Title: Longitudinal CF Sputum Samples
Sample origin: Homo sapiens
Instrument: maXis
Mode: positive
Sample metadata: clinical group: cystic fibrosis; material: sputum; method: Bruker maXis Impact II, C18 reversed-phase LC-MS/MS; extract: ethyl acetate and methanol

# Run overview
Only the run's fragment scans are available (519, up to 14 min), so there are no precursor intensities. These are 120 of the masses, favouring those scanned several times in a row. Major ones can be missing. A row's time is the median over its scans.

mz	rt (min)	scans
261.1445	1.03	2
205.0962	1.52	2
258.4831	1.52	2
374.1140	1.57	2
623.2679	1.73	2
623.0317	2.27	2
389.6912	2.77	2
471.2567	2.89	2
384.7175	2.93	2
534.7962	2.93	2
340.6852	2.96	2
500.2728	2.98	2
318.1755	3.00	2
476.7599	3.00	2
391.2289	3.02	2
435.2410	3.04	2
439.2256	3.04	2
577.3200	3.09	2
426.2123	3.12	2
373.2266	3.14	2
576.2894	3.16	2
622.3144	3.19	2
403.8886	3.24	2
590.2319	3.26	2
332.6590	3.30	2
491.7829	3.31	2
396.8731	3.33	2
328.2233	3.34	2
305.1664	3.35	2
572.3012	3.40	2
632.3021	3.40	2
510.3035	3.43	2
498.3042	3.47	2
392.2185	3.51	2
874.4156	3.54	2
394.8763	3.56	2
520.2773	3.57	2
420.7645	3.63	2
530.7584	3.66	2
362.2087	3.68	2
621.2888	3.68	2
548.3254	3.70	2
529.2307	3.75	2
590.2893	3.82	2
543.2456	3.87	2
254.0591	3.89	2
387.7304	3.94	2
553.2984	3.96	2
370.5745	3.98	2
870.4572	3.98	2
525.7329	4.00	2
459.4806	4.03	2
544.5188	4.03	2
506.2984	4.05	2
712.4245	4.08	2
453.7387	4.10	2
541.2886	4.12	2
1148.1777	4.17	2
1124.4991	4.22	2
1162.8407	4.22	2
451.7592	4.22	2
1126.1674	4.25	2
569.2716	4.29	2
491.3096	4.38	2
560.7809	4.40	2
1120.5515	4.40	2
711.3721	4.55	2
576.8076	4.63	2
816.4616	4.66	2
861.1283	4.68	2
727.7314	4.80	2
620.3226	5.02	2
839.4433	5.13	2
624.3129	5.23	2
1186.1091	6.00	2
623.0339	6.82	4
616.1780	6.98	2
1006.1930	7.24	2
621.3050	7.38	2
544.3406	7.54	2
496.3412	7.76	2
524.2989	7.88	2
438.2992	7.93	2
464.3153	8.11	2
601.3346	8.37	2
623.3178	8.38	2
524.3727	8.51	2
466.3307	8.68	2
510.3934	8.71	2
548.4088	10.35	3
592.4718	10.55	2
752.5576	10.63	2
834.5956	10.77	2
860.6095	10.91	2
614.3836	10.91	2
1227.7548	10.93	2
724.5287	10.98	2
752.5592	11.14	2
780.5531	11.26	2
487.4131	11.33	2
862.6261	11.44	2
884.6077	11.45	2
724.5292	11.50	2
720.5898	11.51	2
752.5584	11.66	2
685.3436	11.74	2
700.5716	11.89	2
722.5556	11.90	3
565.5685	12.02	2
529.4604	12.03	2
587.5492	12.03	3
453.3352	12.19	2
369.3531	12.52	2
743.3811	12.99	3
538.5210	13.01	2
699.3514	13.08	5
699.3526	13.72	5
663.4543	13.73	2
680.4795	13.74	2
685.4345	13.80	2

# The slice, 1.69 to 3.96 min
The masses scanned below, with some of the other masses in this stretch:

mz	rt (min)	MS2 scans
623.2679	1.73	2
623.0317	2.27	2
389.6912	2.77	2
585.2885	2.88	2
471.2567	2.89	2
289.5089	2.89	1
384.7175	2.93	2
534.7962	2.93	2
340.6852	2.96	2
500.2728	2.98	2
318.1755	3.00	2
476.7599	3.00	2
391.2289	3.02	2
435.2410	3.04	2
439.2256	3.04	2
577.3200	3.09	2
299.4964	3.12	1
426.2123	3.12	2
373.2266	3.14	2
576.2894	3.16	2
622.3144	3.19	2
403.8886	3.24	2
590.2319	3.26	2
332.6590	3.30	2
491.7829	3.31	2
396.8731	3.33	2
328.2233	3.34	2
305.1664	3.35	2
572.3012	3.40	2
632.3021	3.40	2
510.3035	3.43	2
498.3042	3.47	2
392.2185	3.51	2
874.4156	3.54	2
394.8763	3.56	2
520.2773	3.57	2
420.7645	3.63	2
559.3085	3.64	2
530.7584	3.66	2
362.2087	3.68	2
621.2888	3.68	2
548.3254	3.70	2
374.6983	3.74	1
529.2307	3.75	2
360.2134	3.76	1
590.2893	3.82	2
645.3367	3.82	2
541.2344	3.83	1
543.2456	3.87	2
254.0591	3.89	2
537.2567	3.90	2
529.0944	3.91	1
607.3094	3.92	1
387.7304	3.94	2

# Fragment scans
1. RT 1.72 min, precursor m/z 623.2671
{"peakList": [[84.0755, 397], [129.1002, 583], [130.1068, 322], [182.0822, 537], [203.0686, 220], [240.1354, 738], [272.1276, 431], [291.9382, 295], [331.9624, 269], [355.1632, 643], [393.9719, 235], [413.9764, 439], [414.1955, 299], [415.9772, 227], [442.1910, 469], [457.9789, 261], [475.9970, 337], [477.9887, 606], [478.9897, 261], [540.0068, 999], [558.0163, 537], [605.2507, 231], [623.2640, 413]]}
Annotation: Best ion formula, uncertain: C27H39N6O11+.

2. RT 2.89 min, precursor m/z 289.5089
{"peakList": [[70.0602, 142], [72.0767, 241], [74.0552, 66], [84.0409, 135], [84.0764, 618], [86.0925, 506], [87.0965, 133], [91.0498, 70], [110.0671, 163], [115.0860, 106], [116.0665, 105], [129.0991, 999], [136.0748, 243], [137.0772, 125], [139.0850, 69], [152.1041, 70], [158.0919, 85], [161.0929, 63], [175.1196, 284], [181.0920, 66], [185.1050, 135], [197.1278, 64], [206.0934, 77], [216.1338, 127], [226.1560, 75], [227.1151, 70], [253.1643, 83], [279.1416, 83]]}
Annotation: Formula: undetermined. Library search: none.

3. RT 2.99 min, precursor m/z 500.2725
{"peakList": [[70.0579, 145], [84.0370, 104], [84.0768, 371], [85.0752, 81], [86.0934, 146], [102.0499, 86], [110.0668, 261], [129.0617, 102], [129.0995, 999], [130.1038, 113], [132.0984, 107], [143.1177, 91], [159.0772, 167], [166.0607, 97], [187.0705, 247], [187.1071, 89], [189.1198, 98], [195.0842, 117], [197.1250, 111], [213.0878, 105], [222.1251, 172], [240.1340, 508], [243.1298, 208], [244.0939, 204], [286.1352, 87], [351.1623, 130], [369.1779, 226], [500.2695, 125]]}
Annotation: Best ion formula, uncertain: C22H38N5O8+. This scan alone may not settle the call.

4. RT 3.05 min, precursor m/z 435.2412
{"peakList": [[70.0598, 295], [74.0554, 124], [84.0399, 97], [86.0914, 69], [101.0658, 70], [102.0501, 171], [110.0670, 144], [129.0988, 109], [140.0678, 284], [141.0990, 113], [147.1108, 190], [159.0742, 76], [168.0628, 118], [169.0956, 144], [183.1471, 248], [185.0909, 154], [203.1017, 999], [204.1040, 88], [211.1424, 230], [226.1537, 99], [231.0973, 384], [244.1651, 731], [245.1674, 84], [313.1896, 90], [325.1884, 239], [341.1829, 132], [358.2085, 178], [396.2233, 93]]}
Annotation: Reads as magnesium adduct ion (MgC15H38N3O8Na+).

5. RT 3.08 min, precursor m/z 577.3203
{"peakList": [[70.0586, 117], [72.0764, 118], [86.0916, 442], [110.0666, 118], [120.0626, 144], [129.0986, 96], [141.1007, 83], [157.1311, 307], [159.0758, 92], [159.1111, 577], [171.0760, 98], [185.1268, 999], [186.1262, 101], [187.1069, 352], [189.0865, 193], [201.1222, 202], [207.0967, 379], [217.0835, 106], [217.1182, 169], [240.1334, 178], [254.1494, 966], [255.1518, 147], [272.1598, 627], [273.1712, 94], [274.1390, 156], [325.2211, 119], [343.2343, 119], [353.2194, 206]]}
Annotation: C24H45N6O10+; most likely C24H44N6O10 as [M+H]+. No structure assigned. Class: Polypeptides.
Peaks:
  159.0758 = C6H11N2O3+
  171.0760 = C7H11N2O3+
  187.1069 = C8H15N2O3+
  189.0865 = C7H13N2O4+
  207.0967 = C7H15N2O5+
  217.0835 = C9H9N6O+
  217.1182 = C9H17N2O4+
  240.1334 = C11H18N3O3+
  254.1494 = C12H20N3O3+
  272.1598 = C12H22N3O4+
  274.1390 = C11H20N3O5+
  343.2343 = C16H31N4O4+
  353.2194 = C17H29N4O4+

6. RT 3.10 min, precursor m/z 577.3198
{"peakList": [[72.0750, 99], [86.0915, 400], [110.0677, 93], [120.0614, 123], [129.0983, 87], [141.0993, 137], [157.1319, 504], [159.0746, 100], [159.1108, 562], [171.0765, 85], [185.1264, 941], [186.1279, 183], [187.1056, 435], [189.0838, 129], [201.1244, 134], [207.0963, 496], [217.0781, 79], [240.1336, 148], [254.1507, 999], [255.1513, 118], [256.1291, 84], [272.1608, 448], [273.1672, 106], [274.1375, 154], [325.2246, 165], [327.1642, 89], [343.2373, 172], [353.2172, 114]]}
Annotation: C24H45N6O10+; most likely C24H44N6O10 as [M+H]+. No structure assigned.
Peaks:
  171.0765 = C7H11N2O3+
  201.1244 = C9H17N2O3+
  240.1336 = C11H18N3O3+
  254.1507 = C12H20N3O3+
  256.1291 = C11H18N3O4+
  272.1608 = C12H22N3O4+
  273.1672 = C10H21N6O3+
  274.1375 = C9H18N6O4+•
  343.2373 = C21H31N2O2+

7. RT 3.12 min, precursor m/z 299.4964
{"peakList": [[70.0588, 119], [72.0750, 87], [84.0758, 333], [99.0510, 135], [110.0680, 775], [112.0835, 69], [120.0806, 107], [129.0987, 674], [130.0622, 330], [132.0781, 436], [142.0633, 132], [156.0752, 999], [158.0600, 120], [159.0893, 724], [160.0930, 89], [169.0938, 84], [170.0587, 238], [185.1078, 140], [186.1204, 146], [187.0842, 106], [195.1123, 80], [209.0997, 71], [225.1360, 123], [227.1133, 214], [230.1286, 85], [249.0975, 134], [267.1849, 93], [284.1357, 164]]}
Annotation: Formula: undetermined. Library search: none.

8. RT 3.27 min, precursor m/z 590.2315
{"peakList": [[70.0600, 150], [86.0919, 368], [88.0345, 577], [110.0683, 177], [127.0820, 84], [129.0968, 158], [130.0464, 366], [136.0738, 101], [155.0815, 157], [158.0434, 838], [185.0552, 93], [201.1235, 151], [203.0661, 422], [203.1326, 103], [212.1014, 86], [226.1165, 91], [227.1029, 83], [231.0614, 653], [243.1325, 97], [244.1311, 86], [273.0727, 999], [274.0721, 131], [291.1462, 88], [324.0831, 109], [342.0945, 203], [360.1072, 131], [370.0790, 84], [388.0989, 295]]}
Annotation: C23H36N5O13+; most likely C23H35N5O13 as [M+H]+. No structure assigned. This scan alone may not settle the call.
Chance of each structure for C23H35N5O13 [M+H]+:
  CCC(C)C(NC(=O)C(CC(=O)O)NC(=O)C(CC(=O)O)NC(=O)C(CC(=O)O)NC(C)=O)C(=O)NC(C)C(=O)O (in silico): 15%
  none of these: 85%
Peaks:
  155.0815 = C7H11N2O2+
  158.0434 = C4H6N4O3+•
  185.0552 = C7H9N2O4+
  201.1235 = C9H17N2O3+
  203.0661 = C7H11N2O5+
  227.1029 = C10H15N2O4+
  231.0614 = C8H11N2O6+
  273.0727 = C10H13N2O7+
  291.1462 = C14H19N4O3+
  324.0831 = C13H14N3O7+
  360.1072 = C15H20O10+•
  370.0790 = C15H16NO10+
  388.0989 = C14H18N3O10+

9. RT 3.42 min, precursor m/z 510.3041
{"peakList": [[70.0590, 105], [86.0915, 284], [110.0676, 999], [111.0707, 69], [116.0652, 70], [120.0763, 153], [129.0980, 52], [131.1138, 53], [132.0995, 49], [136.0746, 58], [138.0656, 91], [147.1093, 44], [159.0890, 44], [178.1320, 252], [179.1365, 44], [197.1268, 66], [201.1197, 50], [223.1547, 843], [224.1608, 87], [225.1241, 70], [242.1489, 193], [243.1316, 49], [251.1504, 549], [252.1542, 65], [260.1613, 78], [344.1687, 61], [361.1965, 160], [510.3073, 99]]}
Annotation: C23H40N7O6+; most likely C23H39N7O6 as [M+H]+. No structure assigned.
Peaks:
  138.0656 = C6H8N3O+
  225.1241 = C11H17N2O3+
  251.1504 = C12H19N4O2+
  344.1687 = C12H22N7O5+ (C11H18O lost)
  361.1965 = C17H25N6O3+ (C6H15NO3 lost)
  510.3073 = C23H40N7O6+ (precursor)

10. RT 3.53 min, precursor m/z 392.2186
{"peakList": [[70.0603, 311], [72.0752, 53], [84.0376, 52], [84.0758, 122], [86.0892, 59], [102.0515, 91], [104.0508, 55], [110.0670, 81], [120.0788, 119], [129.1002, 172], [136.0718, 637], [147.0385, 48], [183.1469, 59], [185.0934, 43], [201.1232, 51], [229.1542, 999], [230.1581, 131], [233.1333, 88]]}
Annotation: [M+H]+ of C20H29N3O5; a weak lead is Tyr-Pro-Ile, CCC(C)C(NC(=O)C1CCCN1C(=O)C(N)Cc1ccc(O)cc1)C(=O)O or something close to it.
Chance of each structure for C20H29N3O5 [M+H]+:
  Tyr-Pro-Ile, CCC(C)C(NC(=O)C1CCCN1C(=O)C(N)Cc1ccc(O)cc1)C(=O)O: 10%
  Tyr-Pro-Leu, CC(C)CC(NC(=O)C1CCCN1C(=O)C(N)Cc1ccc(O)cc1)C(=O)O: 9%
  none of these: 81%
Peaks:
  136.0718 = C3H10N3O3+
  201.1232 = C9H17N2O3+ (C11H13NO2 lost)
  229.1542 = C11H21N2O3+ (C9H9NO2 lost)
  233.1333 = C18H17+

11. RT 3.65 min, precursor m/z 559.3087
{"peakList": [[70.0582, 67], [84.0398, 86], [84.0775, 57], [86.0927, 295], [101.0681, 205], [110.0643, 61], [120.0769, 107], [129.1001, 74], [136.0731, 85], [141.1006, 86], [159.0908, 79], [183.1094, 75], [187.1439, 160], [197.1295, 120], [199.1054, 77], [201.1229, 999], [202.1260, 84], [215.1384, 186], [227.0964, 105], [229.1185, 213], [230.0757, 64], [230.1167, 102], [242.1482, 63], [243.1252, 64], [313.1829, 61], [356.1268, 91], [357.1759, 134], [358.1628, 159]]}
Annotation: Best ion formula, uncertain: C24H43N6O9+.
Peaks:
  159.0908 = C10H11N2+
  183.1094 = C4H15N4O4+
  187.1439 = C9H19N2O2+
  197.1295 = C10H17N2O2+
  201.1229 = C9H17N2O3+
  215.1384 = C10H19N2O3+
  230.1167 = C14H16NO2+
  313.1829 = C9H25N6O6+
  357.1759 = C15H25N4O6+

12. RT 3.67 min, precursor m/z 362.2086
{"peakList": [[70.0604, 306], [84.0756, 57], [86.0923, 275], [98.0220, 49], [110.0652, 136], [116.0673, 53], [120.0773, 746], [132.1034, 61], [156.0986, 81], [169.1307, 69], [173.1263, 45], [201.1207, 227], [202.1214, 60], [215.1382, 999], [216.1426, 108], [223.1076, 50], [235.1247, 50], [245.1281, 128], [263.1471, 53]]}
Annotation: [M+H]+ of C19H27N3O4; a weak lead is Phe-Pro-Val, CC(C)C(NC(=O)C1CCCN1C(=O)C(N)Cc1ccccc1)C(=O)O or something close to it.
Peaks:
  215.1382 = C10H19N2O3+ (C9H9NO lost)
  223.1076 = C11H15N2O3+ (C8H13NO lost)
  245.1281 = C14H17N2O2+ (C5H11NO2 lost)

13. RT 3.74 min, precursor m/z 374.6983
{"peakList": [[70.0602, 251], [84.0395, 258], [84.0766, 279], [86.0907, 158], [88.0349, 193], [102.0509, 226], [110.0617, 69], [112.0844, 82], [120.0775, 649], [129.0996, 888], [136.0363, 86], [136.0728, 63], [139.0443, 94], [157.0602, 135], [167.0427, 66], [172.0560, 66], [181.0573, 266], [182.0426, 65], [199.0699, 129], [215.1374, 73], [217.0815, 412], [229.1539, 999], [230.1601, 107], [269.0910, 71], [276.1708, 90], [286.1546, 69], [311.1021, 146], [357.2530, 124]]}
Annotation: Small ions: 157.0602 C6H9N2O3+. Formula: undetermined. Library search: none.

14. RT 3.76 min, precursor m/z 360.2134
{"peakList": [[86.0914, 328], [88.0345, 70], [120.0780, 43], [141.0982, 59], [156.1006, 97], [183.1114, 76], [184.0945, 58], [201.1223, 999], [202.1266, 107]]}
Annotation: C16H30N3O6+; most likely C16H29N3O6 as [M+H]+. No structure assigned. This scan alone may not settle the call.
Peaks:
  201.1223 = C9H17N2O3+ (C7H13NO3 lost)

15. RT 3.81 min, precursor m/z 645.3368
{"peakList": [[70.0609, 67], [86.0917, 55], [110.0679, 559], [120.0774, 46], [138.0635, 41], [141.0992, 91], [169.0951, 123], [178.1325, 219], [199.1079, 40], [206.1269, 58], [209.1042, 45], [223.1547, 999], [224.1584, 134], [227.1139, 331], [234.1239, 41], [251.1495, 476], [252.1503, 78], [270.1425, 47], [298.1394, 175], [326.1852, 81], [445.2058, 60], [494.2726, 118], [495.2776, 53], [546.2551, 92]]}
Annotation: Best ion formula, uncertain: C30H45N8O8+.
Peaks:
  199.1079 = C9H15N2O3+
  209.1042 = C9H13N4O2+
  227.1139 = C9H15N4O3+
  234.1239 = C12H16N3O2+
  326.1852 = C19H24N3O2+
  546.2551 = C26H36N5O8+ (C4H9N3 lost)

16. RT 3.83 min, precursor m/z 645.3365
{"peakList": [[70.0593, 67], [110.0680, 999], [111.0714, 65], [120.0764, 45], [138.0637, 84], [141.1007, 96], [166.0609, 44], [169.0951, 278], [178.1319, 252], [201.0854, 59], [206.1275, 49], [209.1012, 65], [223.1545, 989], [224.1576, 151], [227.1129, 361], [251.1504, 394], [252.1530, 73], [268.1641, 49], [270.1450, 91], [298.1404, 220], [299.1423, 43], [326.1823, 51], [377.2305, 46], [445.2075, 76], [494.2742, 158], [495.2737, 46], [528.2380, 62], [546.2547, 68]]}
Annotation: Best ion formula, uncertain: C30H45N8O8+.
Peaks:
  166.0609 = C7H8N3O2+
  209.1012 = C8H17O6+
  445.2075 = C22H29N4O6+
  528.2380 = C28H30N7O4+
  546.2547 = C26H36N5O8+ (C4H9N3 lost)

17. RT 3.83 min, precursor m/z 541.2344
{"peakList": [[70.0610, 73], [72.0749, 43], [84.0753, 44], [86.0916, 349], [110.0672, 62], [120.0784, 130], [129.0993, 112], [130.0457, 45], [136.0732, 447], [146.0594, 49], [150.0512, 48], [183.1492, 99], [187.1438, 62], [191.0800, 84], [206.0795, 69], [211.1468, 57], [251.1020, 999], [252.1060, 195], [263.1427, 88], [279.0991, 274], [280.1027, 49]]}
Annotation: Best ion formula, uncertain: C24H37N4O8S+.
Peaks:
  146.0594 = C9H8NO+
  150.0512 = C3H8N3O4+
  183.1492 = C10H19N2O+
  187.1438 = C9H19N2O2+
  251.1020 = C12H15N2O4+
  279.0991 = C13H15N2O5+

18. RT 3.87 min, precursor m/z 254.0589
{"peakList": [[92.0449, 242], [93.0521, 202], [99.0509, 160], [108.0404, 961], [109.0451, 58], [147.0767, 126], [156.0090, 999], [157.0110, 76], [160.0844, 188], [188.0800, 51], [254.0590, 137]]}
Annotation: Best ion formula, uncertain: C10H12N3O3S+. This scan alone may not settle the call.

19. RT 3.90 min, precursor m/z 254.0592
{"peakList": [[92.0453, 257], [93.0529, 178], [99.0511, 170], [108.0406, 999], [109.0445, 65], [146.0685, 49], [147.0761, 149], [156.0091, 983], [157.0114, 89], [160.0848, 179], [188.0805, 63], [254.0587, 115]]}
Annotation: C10H12N3O3S+; most likely C10H11N3O3S as [M+H]+. No structure assigned.

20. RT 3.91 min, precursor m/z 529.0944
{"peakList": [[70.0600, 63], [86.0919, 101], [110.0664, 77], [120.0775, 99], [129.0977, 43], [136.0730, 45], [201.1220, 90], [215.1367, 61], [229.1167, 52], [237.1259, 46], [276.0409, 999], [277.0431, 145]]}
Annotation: Appears at about the same time as scan 19, and the two masses fit one molecule, C10H11N3O3S, as [M+H]+ there and [2M+Na]+ here. So this ion is probably C20H22N6NaO6S2+.
Peaks:
  136.0730 = C6H11NNaO+

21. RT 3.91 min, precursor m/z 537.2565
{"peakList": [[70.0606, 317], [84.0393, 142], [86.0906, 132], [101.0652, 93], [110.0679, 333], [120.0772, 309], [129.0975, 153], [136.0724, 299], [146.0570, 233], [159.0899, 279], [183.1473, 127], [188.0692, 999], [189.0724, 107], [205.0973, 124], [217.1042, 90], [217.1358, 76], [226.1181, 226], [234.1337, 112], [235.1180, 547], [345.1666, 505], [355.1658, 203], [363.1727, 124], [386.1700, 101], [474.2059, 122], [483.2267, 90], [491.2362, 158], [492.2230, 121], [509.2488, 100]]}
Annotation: C25H37N4O9+; most likely C25H36N4O9 as [M+H]+. No structure assigned. This scan alone may not settle the call.
Chance of each structure for C25H36N4O9 [M+H]+:
  CCC(C)C(NC(=O)C(Cc1ccccc1)NC(=O)C(CCC(=O)O)NC(=O)C(N)CCC(=O)O)C(=O)O (in silico): 6%
  CC(C)CC(NC(=O)C(Cc1ccccc1)NC(=O)C(CCC(=O)O)NC(=O)C(N)CCC(=O)O)C(=O)O (in silico): 5%
  none of these: 89%
Peaks:
  136.0724 = C3H10N3O3+
  188.0692 = C9H8N4O+•
  205.0973 = C11H13N2O2+
  226.1181 = C10H16N3O3+
  234.1337 = C10H20NO5+
  345.1666 = C15H25N2O7+ (C10H12N2O2 lost)
  355.1658 = C20H23N2O4+ (C5H14N2O5 lost)
  386.1700 = C20H24N3O5+ (C5H13NO4 lost)

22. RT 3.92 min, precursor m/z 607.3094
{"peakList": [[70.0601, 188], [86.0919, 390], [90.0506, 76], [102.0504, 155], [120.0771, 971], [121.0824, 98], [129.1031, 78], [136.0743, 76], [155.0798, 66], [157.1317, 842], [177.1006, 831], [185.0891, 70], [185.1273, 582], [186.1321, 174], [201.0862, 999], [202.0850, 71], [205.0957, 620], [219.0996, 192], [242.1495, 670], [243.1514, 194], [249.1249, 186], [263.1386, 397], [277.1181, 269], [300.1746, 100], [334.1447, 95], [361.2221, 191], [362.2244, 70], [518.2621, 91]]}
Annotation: C28H43N6O9+; most likely C28H42N6O9 as [M+H]+. No structure assigned.
Chance of each structure for C28H42N6O9 [M+H]+:
  CC(C)CC(NC(=O)C(C)N)C(=O)NCC(=O)NC(Cc1ccccc1)C(=O)NC(CCC(=O)O)C(=O)NC(C)C(=O)O (in silico): 11%
  none of these: 89%
Peaks:
  177.1006 = C8H11N5+•
  201.0862 = C8H13N2O4+
  219.0996 = C9H11N6O+
  242.1495 = C11H20N3O3+
  249.1249 = C16H15N3+•
  263.1386 = C14H19N2O3+
  300.1746 = C22H22N+
  518.2621 = C25H36N5O7+ (C3H7NO2 lost)

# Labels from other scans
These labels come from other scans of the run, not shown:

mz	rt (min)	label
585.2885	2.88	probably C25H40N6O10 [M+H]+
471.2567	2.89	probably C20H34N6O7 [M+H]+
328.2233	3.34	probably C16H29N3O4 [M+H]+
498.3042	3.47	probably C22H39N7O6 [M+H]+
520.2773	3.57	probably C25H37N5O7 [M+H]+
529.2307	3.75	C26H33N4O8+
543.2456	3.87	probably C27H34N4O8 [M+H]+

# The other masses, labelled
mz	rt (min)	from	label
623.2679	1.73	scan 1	tentatively C27H39N6O11+
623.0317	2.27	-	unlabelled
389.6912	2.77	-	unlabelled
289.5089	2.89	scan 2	unlabelled
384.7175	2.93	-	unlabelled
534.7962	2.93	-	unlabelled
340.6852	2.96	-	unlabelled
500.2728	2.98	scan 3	tentatively C22H38N5O8+
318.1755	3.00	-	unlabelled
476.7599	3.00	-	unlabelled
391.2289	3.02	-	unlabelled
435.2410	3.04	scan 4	probably a magnesium adduct ion
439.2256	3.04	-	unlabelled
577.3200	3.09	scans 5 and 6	probably C24H44N6O10 [M+H]+
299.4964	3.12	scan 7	unlabelled
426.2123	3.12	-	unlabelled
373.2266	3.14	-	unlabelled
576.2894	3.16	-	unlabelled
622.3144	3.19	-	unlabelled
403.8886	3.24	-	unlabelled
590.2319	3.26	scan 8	probably C23H35N5O13 [M+H]+
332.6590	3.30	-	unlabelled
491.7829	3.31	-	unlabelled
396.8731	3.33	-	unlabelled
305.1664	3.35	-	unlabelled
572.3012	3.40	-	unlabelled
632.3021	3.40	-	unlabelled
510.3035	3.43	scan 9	probably C23H39N7O6 [M+H]+
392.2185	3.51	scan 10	tentatively Tyr-Pro-Ile or an isomer, C20H29N3O5 [M+H]+
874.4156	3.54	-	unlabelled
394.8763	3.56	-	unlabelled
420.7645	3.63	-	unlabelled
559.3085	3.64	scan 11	tentatively C24H43N6O9+
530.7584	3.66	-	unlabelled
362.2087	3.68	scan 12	tentatively Phe-Pro-Val or an isomer, C19H27N3O4 [M+H]+
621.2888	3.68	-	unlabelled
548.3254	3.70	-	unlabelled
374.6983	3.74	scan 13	unlabelled
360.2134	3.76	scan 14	probably C16H29N3O6 [M+H]+
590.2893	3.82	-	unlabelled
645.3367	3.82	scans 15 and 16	tentatively C30H45N8O8+
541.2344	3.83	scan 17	tentatively C24H37N4O8S+
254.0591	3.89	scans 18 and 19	probably C10H11N3O3S [M+H]+
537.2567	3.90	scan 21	probably C25H36N4O9 [M+H]+
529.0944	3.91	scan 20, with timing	probably [2M+Na]+ of the molecule that gives 254.0591 (C10H11N3O3S)
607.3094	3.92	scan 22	probably C28H42N6O9 [M+H]+
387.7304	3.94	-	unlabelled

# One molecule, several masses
- At 3.89 min, 2 masses probably come from one molecule, C10H11N3O3S: 254.0591 [M+H]+ and 529.0944 [2M+Na]+.